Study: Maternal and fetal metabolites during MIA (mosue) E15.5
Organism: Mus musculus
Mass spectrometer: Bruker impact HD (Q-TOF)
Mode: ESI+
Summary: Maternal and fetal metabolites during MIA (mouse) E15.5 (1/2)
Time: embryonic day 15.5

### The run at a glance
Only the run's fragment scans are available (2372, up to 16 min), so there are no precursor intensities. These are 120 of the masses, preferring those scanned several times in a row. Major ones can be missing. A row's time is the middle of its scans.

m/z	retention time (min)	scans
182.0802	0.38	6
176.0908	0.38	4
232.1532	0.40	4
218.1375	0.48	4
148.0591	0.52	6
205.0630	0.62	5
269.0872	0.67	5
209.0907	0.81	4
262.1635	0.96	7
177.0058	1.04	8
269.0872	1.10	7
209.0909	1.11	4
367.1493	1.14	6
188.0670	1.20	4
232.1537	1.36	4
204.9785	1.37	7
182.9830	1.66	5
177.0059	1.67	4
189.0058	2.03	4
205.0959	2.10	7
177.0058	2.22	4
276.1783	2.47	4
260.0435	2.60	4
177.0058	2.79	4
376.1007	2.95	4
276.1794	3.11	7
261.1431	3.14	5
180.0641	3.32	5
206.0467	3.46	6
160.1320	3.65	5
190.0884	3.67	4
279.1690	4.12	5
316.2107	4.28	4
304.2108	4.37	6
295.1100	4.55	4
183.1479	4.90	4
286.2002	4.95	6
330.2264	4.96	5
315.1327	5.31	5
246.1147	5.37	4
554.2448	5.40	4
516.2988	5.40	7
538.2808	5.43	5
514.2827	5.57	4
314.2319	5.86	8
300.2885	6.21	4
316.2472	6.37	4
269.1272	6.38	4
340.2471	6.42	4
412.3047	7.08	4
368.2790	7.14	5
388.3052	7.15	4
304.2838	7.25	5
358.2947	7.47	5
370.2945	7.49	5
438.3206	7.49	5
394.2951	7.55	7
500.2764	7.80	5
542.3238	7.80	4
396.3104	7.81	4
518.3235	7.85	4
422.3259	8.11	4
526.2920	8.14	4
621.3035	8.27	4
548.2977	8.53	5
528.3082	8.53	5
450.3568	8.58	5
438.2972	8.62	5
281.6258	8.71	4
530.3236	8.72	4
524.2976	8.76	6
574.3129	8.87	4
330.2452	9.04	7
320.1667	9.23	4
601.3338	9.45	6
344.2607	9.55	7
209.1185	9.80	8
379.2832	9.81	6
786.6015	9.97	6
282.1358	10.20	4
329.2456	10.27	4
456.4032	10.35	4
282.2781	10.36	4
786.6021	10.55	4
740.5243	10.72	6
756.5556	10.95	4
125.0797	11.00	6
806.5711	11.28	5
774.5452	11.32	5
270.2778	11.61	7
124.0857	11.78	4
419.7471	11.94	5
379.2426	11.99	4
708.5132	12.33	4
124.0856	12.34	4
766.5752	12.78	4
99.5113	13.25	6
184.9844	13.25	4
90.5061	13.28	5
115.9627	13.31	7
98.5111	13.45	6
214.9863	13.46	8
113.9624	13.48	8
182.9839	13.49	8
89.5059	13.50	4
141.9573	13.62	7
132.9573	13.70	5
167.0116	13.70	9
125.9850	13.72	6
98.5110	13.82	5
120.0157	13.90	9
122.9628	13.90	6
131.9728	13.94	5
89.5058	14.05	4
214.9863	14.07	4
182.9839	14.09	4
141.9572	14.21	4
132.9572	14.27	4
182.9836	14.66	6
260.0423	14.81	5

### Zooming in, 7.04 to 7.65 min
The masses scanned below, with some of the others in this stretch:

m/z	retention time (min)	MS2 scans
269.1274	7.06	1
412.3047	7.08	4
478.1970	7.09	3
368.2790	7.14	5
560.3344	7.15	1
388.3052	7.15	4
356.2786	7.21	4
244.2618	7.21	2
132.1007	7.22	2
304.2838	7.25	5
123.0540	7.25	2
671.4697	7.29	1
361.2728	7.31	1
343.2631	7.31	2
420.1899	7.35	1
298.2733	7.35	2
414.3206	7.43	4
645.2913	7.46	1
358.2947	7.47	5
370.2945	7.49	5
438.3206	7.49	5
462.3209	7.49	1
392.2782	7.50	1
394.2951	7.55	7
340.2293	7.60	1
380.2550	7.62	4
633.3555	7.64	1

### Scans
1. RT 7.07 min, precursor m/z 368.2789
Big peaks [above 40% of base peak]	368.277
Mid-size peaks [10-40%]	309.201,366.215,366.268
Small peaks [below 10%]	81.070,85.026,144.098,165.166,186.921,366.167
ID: Tentative composition C21H38NO4+.

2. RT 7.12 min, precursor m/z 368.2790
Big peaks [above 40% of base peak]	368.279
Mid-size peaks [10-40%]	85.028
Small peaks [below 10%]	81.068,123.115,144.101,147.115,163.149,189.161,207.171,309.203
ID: Lipid: CAR 14:2 (C21H37NO4, [M+H]+).
Peaks: m/z 81.068 C6H9+ | m/z 85.028 C4H5O2+ | m/z 123.115 C9H15+ | m/z 144.101 C7H14NO2+ | m/z 147.115 C11H15+ | m/z 189.161 C14H21+ | m/z 207.171 C14H23O+ | m/z 309.203 C18H29O4+ loss of C3H9N | m/z 368.279 C21H38NO4+ (precursor)

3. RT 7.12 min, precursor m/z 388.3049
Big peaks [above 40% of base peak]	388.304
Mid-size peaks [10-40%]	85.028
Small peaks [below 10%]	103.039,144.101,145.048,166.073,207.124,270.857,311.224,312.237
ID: CAR 14:0;O, C21H41NO5, [M+H]+; acylcarnitine by its class-specific fragments.
Peaks: m/z 85.028 C4H5O2+ | m/z 103.039 C4H7O3+ | m/z 144.101 C7H14NO2+ | m/z 145.048 C6H9O4+ | m/z 388.304 C21H42NO5+ (precursor)

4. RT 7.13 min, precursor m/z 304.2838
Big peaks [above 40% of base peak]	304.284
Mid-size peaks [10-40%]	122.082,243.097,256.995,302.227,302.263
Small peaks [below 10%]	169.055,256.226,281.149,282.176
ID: Tentative composition C17H38NO3+.

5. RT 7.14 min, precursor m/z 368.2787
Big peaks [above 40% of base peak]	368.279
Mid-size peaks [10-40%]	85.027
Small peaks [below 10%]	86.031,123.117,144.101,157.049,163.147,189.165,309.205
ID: Level 3: CAR 14:2 | C21H37NO4 | [M+H]+.
Peaks: m/z 85.027 C4H5O2+ | m/z 123.117 C9H15+ | m/z 144.101 C7H14NO2+ | m/z 157.049 C7H9O4+ | m/z 163.147 C12H19+ | m/z 309.205 C18H29O4+ loss of C3H9N | m/z 368.279 C21H38NO4+ (precursor)

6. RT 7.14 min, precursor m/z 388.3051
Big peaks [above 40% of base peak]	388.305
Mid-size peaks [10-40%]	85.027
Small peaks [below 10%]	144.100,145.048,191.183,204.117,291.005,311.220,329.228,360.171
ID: Fragments are those of a acylcarnitine. Mass fits CAR 14:0;O, C21H41NO5, as [M+H]+. Only the carbons, unsaturation and extra oxygens of the chain are known.
Peaks: m/z 85.027 C4H5O2+ | m/z 144.100 C7H14NO2+ | m/z 145.048 C6H9O4+ | m/z 311.220 C18H31O4+ | m/z 329.228 C18H33O5+ loss of C3H9N | m/z 388.305 C21H42NO5+ (precursor)

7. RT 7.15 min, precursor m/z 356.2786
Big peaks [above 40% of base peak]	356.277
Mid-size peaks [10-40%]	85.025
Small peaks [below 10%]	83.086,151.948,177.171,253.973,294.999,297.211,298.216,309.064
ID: Tentative composition C20H38NO4+.

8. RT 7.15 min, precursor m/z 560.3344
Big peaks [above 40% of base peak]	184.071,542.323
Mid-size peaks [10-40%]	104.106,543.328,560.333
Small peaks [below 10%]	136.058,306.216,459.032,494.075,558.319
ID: C28H51NO8P+; most likely C28H50NO8P as [M+H]+. No structure assigned. Confidence 0.72. Class: Glycerophospholipids.
Peaks: m/z 104.106 C5H14NO+ | m/z 136.058 C4H10NO4+ | m/z 184.071 C5H15NO4P+ | m/z 306.216 C15H33NO3P+ | m/z 542.323 C28H49NO7P+ loss of H2O | m/z 560.333 C28H51NO8P+ (precursor)

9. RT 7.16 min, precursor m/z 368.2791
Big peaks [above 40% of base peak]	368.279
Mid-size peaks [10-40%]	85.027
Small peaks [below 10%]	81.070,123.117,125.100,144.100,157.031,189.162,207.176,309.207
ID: acylcarnitine; CAR 14:2; C21H37NO4; [M+H]+. The chain is known only by its carbons and double bonds.
Peaks: m/z 81.070 C6H9+ | m/z 85.027 C4H5O2+ | m/z 123.117 C9H15+ | m/z 144.100 C7H14NO2+ | m/z 189.162 C14H21+ | m/z 368.279 C21H38NO4+ (precursor)

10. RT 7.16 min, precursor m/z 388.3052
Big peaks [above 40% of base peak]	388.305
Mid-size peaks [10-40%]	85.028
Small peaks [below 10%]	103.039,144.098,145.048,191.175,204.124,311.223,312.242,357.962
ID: The ion is C21H42NO5+. Confidence 0.92.
Peaks: m/z 85.028 C4H5O2+ | m/z 103.039 C4H7O3+ | m/z 145.048 C6H9O4+ | m/z 388.305 C21H42NO5+ (precursor)

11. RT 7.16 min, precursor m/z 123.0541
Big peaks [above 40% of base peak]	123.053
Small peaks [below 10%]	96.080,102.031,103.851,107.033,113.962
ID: Tentative composition C6H7N2O+.

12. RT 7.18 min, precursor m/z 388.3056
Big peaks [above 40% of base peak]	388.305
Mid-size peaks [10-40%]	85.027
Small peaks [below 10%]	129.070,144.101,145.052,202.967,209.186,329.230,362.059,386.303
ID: CAR 14:0;O, C21H41NO5, [M+H]+; acylcarnitine by its class-specific fragments.
Peaks: m/z 85.027 C4H5O2+ | m/z 129.070 C10H9+ | m/z 144.101 C7H14NO2+ | m/z 329.230 C18H33O5+ loss of C3H9N | m/z 388.305 C21H42NO5+ (precursor)

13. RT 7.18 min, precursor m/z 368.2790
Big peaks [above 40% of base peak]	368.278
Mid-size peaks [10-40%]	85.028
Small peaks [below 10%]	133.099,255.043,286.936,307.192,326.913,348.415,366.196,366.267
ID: Tentative composition C21H38NO4+.

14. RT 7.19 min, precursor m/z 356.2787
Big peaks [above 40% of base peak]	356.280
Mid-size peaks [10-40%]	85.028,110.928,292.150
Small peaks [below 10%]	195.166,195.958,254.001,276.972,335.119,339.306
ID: Fragments with one fitting formula: 85.028 C4H5O2+. No formula scored well. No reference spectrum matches.

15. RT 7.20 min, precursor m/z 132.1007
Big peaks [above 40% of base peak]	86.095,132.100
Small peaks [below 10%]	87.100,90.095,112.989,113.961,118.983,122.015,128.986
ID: C6H14NO2+; most likely C6H13NO2 as [M+H]+. No structure assigned. Confidence 0.85. Class: Carboxylic acids and derivatives. This scan alone may not settle the call.
Peaks: m/z 86.095 C5H12N+ loss of CH2O2 | m/z 132.100 C6H14NO2+ (precursor)
Candidates for C6H13NO2 [M+H]+, with the chance of each: Leucine, CC(C)CC(N)C(=O)O 45% | Isoleucine, CCC(C)C(N)C(=O)O 5% | none of these 50%

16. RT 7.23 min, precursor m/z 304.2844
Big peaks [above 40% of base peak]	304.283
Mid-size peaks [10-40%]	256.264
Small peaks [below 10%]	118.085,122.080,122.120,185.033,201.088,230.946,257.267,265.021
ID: Tentative composition C17H38NO3+. This scan alone may not settle the call.

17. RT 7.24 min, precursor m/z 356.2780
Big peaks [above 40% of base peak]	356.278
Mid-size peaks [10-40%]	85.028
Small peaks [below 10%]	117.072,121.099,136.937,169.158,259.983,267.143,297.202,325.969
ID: The ion is C20H38NO4+. Confidence 0.93. Class: Fatty Acyls.
Peaks: m/z 85.028 C4H5O2+ | m/z 169.158 C11H21O+ | m/z 297.202 C17H29O4+ loss of C3H9N | m/z 356.278 C20H38NO4+ (precursor)

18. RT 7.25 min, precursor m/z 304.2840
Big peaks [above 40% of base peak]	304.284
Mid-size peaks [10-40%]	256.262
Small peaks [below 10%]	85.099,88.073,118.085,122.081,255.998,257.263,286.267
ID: [M+H]+ of C17H37NO3; a weak lead is N,N-bis(2-hydroxyethyl)tridecan-1-amine oxide, CCCCCCCCCCCCC[N+]([O-])(CCO)CCO or something close to it. Confidence 0.52. Class: Organonitrogen compounds.
Peaks: m/z 85.099 C6H13+ | m/z 118.085 C5H12NO2+ | m/z 122.081 C4H12NO3+ | m/z 256.262 C16H34NO+ loss of CH4O2 | m/z 304.284 C17H38NO3+ (precursor)
Candidates for C17H37NO3 [M+H]+, with the chance of each: N,N-bis(2-hydroxyethyl)tridecan-1-amine oxide, CCCCCCCCCCCCC[N+]([O-])(CCO)CCO 40% | none of these 60%

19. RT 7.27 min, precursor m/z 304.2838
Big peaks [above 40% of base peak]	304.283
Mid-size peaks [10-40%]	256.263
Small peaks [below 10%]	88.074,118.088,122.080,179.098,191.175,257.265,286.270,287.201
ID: C17H38NO3+; most likely C17H37NO3 as [M+H]+. No structure assigned. Confidence 0.79.
Peaks: m/z 88.074 C4H10NO+ | m/z 122.080 C4H12NO3+ | m/z 256.263 C16H34NO+ loss of CH4O2 | m/z 286.270 C17H36NO2+ loss of H2O | m/z 304.283 C17H38NO3+ (precursor)

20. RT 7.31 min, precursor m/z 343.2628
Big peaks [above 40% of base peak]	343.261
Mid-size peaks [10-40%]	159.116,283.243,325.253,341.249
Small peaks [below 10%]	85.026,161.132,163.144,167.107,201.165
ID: Tentative composition C23H35O2+.

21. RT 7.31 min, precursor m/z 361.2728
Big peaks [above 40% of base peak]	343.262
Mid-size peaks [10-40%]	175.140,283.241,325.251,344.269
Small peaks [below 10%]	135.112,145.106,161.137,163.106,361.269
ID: C23H37O3+; most likely C23H36O3 as [M+H]+. No structure assigned. Confidence 0.75.
Peaks: m/z 283.241 C21H31+ loss of C2H6O3 | m/z 325.251 C23H33O+ loss of 2 H2O | m/z 343.262 C23H35O2+ loss of H2O | m/z 361.269 C23H37O3+ (precursor)

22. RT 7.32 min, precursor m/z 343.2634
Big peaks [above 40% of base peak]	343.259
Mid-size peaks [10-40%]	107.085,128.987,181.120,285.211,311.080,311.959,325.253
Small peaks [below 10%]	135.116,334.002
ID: Tentative composition C23H35O2+.

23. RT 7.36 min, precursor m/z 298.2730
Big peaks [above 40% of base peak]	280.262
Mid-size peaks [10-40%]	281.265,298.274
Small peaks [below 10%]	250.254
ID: Tentatively the lipid SPB 18:2;O2 (C18H35NO2, [M+H]+). Confidence 0.64.
Peaks: m/z 280.262 C18H34NO+ loss of H2O | m/z 298.274 C18H36NO2+ (precursor)

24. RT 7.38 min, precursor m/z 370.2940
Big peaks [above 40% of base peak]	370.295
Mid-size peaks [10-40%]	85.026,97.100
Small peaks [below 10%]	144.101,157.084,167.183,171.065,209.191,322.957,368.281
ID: Tentative composition C21H40NO4+.

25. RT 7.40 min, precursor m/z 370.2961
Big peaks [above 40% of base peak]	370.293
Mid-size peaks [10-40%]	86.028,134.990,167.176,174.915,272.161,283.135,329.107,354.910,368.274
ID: Tentative composition C21H40NO4+. This scan alone may not settle the call. Some main peaks are unassigned, so the spectrum may be mixed.

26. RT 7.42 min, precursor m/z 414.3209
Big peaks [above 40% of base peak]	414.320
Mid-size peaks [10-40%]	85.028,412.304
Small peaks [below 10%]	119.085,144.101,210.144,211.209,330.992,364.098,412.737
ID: acylcarnitine; CAR 16:1;O; C23H43NO5; [M+H]+.
Peaks: m/z 85.028 C4H5O2+ | m/z 119.085 C9H11+ | m/z 144.101 C7H14NO2+ | m/z 414.320 C23H44NO5+ (precursor)

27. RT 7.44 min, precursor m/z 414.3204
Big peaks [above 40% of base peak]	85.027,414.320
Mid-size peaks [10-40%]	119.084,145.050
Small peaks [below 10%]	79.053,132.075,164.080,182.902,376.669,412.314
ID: [M+H]+ of CAR 16:1;O, C23H43NO5 (rule-based lipid annotation). Only the carbons, unsaturation and extra oxygens of the chain are known.
Peaks: m/z 79.053 C6H7+ | m/z 85.027 C4H5O2+ | m/z 119.084 C9H11+ | m/z 145.050 C6H9O4+ | m/z 414.320 C23H44NO5+ (precursor)

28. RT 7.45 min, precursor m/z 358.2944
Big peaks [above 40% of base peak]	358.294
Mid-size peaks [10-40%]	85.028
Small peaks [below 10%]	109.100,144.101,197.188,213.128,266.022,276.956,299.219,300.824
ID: Level 3: CAR 13:0 | C20H39NO4 | [M+H]+.
Peaks: m/z 85.028 C4H5O2+ | m/z 109.100 C8H13+ | m/z 144.101 C7H14NO2+ | m/z 197.188 C13H25O+ | m/z 299.219 C17H31O4+ loss of C3H9N | m/z 358.294 C20H40NO4+ (precursor)

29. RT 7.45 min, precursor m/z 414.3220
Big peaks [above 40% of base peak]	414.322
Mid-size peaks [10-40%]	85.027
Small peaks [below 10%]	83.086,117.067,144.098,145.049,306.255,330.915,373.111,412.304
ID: Fragments with one fitting formula: 85.027 C4H5O2+. Candidate ion formulas, none certain: C23H44NO5+, score 0.17. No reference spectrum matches.

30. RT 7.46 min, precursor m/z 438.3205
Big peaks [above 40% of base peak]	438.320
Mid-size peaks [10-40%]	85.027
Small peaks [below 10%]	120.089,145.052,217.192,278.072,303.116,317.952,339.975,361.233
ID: Tentative composition C25H44NO5+.

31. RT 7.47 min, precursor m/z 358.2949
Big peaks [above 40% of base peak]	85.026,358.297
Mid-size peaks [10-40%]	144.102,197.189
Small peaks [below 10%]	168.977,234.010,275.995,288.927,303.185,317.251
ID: Level 3: CAR 13:0 | C20H39NO4 | [M+H]+.
Peaks: m/z 197.189 C13H25O+ | m/z 358.297 C20H40NO4+ (precursor)

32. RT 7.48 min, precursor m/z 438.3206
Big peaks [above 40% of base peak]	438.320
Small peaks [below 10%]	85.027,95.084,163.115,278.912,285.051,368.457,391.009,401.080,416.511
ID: Tentative composition C25H44NO5+.

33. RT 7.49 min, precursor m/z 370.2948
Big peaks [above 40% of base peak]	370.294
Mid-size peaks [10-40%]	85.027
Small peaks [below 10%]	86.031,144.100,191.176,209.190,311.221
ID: Fragments are those of a acylcarnitine. Mass fits CAR 14:1, C21H39NO4, as [M+H]+. Double-bond position and branching are not determined.
Peaks: m/z 85.027 C4H5O2+ | m/z 144.100 C7H14NO2+ | m/z 209.190 C14H25O+ | m/z 311.221 C18H31O4+ loss of C3H9N | m/z 370.294 C21H40NO4+ (precursor)

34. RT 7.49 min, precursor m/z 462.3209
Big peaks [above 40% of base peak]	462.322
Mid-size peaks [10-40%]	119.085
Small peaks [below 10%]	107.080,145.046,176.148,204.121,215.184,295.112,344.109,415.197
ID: Fragments with one fitting formula: 119.085 C9H11+, 107.080 C3H11N2O2+. No formula scored well. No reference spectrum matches.

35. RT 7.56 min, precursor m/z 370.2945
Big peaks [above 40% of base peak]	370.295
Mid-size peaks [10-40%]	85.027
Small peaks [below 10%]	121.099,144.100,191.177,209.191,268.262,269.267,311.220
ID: Fragments are those of a acylcarnitine. Mass fits CAR 14:1, C21H39NO4, as [M+H]+. The chain is known only by its carbons and double bonds.
Peaks: m/z 85.027 C4H5O2+ | m/z 121.099 C9H13+ | m/z 144.100 C7H14NO2+ | m/z 191.177 C14H23+ | m/z 268.262 C17H34NO+ | m/z 311.220 C18H31O4+ loss of C3H9N | m/z 370.295 C21H40NO4+ (precursor)

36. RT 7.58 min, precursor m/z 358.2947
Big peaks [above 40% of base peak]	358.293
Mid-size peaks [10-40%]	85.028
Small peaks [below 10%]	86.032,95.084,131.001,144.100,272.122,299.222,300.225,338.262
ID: Lipid: CAR 13:0 (C20H39NO4, [M+H]+). The spectrum gives chain length, not branching or attachment site.
Peaks: m/z 85.028 C4H5O2+ | m/z 95.084 C7H11+ | m/z 144.100 C7H14NO2+ | m/z 299.222 C17H31O4+ loss of C3H9N | m/z 358.293 C20H40NO4+ (precursor)

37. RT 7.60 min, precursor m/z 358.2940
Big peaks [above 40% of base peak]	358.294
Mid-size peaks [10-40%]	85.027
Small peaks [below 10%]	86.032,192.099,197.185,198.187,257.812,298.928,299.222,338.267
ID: Tentative composition C20H40NO4+. Confidence 0.79. Class: Fatty Acyls.
Peaks: m/z 85.027 C4H5O2+ | m/z 299.222 C17H31O4+ loss of C3H9N | m/z 358.294 C20H40NO4+ (precursor)

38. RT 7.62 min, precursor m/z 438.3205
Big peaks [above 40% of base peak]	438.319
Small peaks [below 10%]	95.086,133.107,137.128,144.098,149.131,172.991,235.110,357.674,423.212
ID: Tentative composition C25H44NO5+.

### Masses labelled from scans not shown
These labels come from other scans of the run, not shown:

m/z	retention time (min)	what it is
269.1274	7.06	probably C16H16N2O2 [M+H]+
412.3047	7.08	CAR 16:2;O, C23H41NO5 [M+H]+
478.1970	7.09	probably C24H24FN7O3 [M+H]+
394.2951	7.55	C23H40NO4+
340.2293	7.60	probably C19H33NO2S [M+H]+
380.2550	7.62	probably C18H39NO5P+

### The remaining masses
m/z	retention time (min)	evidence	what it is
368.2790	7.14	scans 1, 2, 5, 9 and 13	CAR 14:2, C21H37NO4 [M+H]+
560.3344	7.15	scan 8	probably C28H50NO8P [M+H]+
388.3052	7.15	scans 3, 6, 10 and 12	CAR 14:0;O, C21H41NO5 [M+H]+
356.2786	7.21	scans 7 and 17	tentatively C20H38NO4+
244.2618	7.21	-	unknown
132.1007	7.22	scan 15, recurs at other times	probably C6H13NO2 [M+H]+ (perhaps background, or a peak's tail)
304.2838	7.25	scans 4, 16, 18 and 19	tentatively N,N-bis(2-hydroxyethyl)tridecan-1-amine oxide or an isomer, C17H37NO3 [M+H]+, usually a lab contaminant
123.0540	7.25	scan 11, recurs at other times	tentatively C6H7N2O+ (perhaps background, or a peak's tail)
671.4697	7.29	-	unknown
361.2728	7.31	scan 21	probably C23H36O3 [M+H]+
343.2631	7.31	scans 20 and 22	tentatively C23H35O2+
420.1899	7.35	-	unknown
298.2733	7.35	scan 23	tentatively SPB 18:2;O2, C18H35NO2 [M+H]+
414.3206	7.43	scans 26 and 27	CAR 16:1;O, C23H43NO5 [M+H]+
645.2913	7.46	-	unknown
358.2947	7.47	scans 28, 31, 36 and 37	CAR 13:0, C20H39NO4 [M+H]+
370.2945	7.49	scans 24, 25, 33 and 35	CAR 14:1, C21H39NO4 [M+H]+
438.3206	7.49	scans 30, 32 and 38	tentatively C25H44NO5+
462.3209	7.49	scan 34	unknown
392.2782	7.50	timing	probably [M+Na]+ of the molecule that gives 370.2945 (CAR 14:1)
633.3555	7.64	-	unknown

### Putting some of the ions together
- At 7.49 min, 2 masses probably come from one molecule, CAR 14:1 (C21H39NO4): 370.2945 [M+H]+ and 392.2782 [M+Na]+.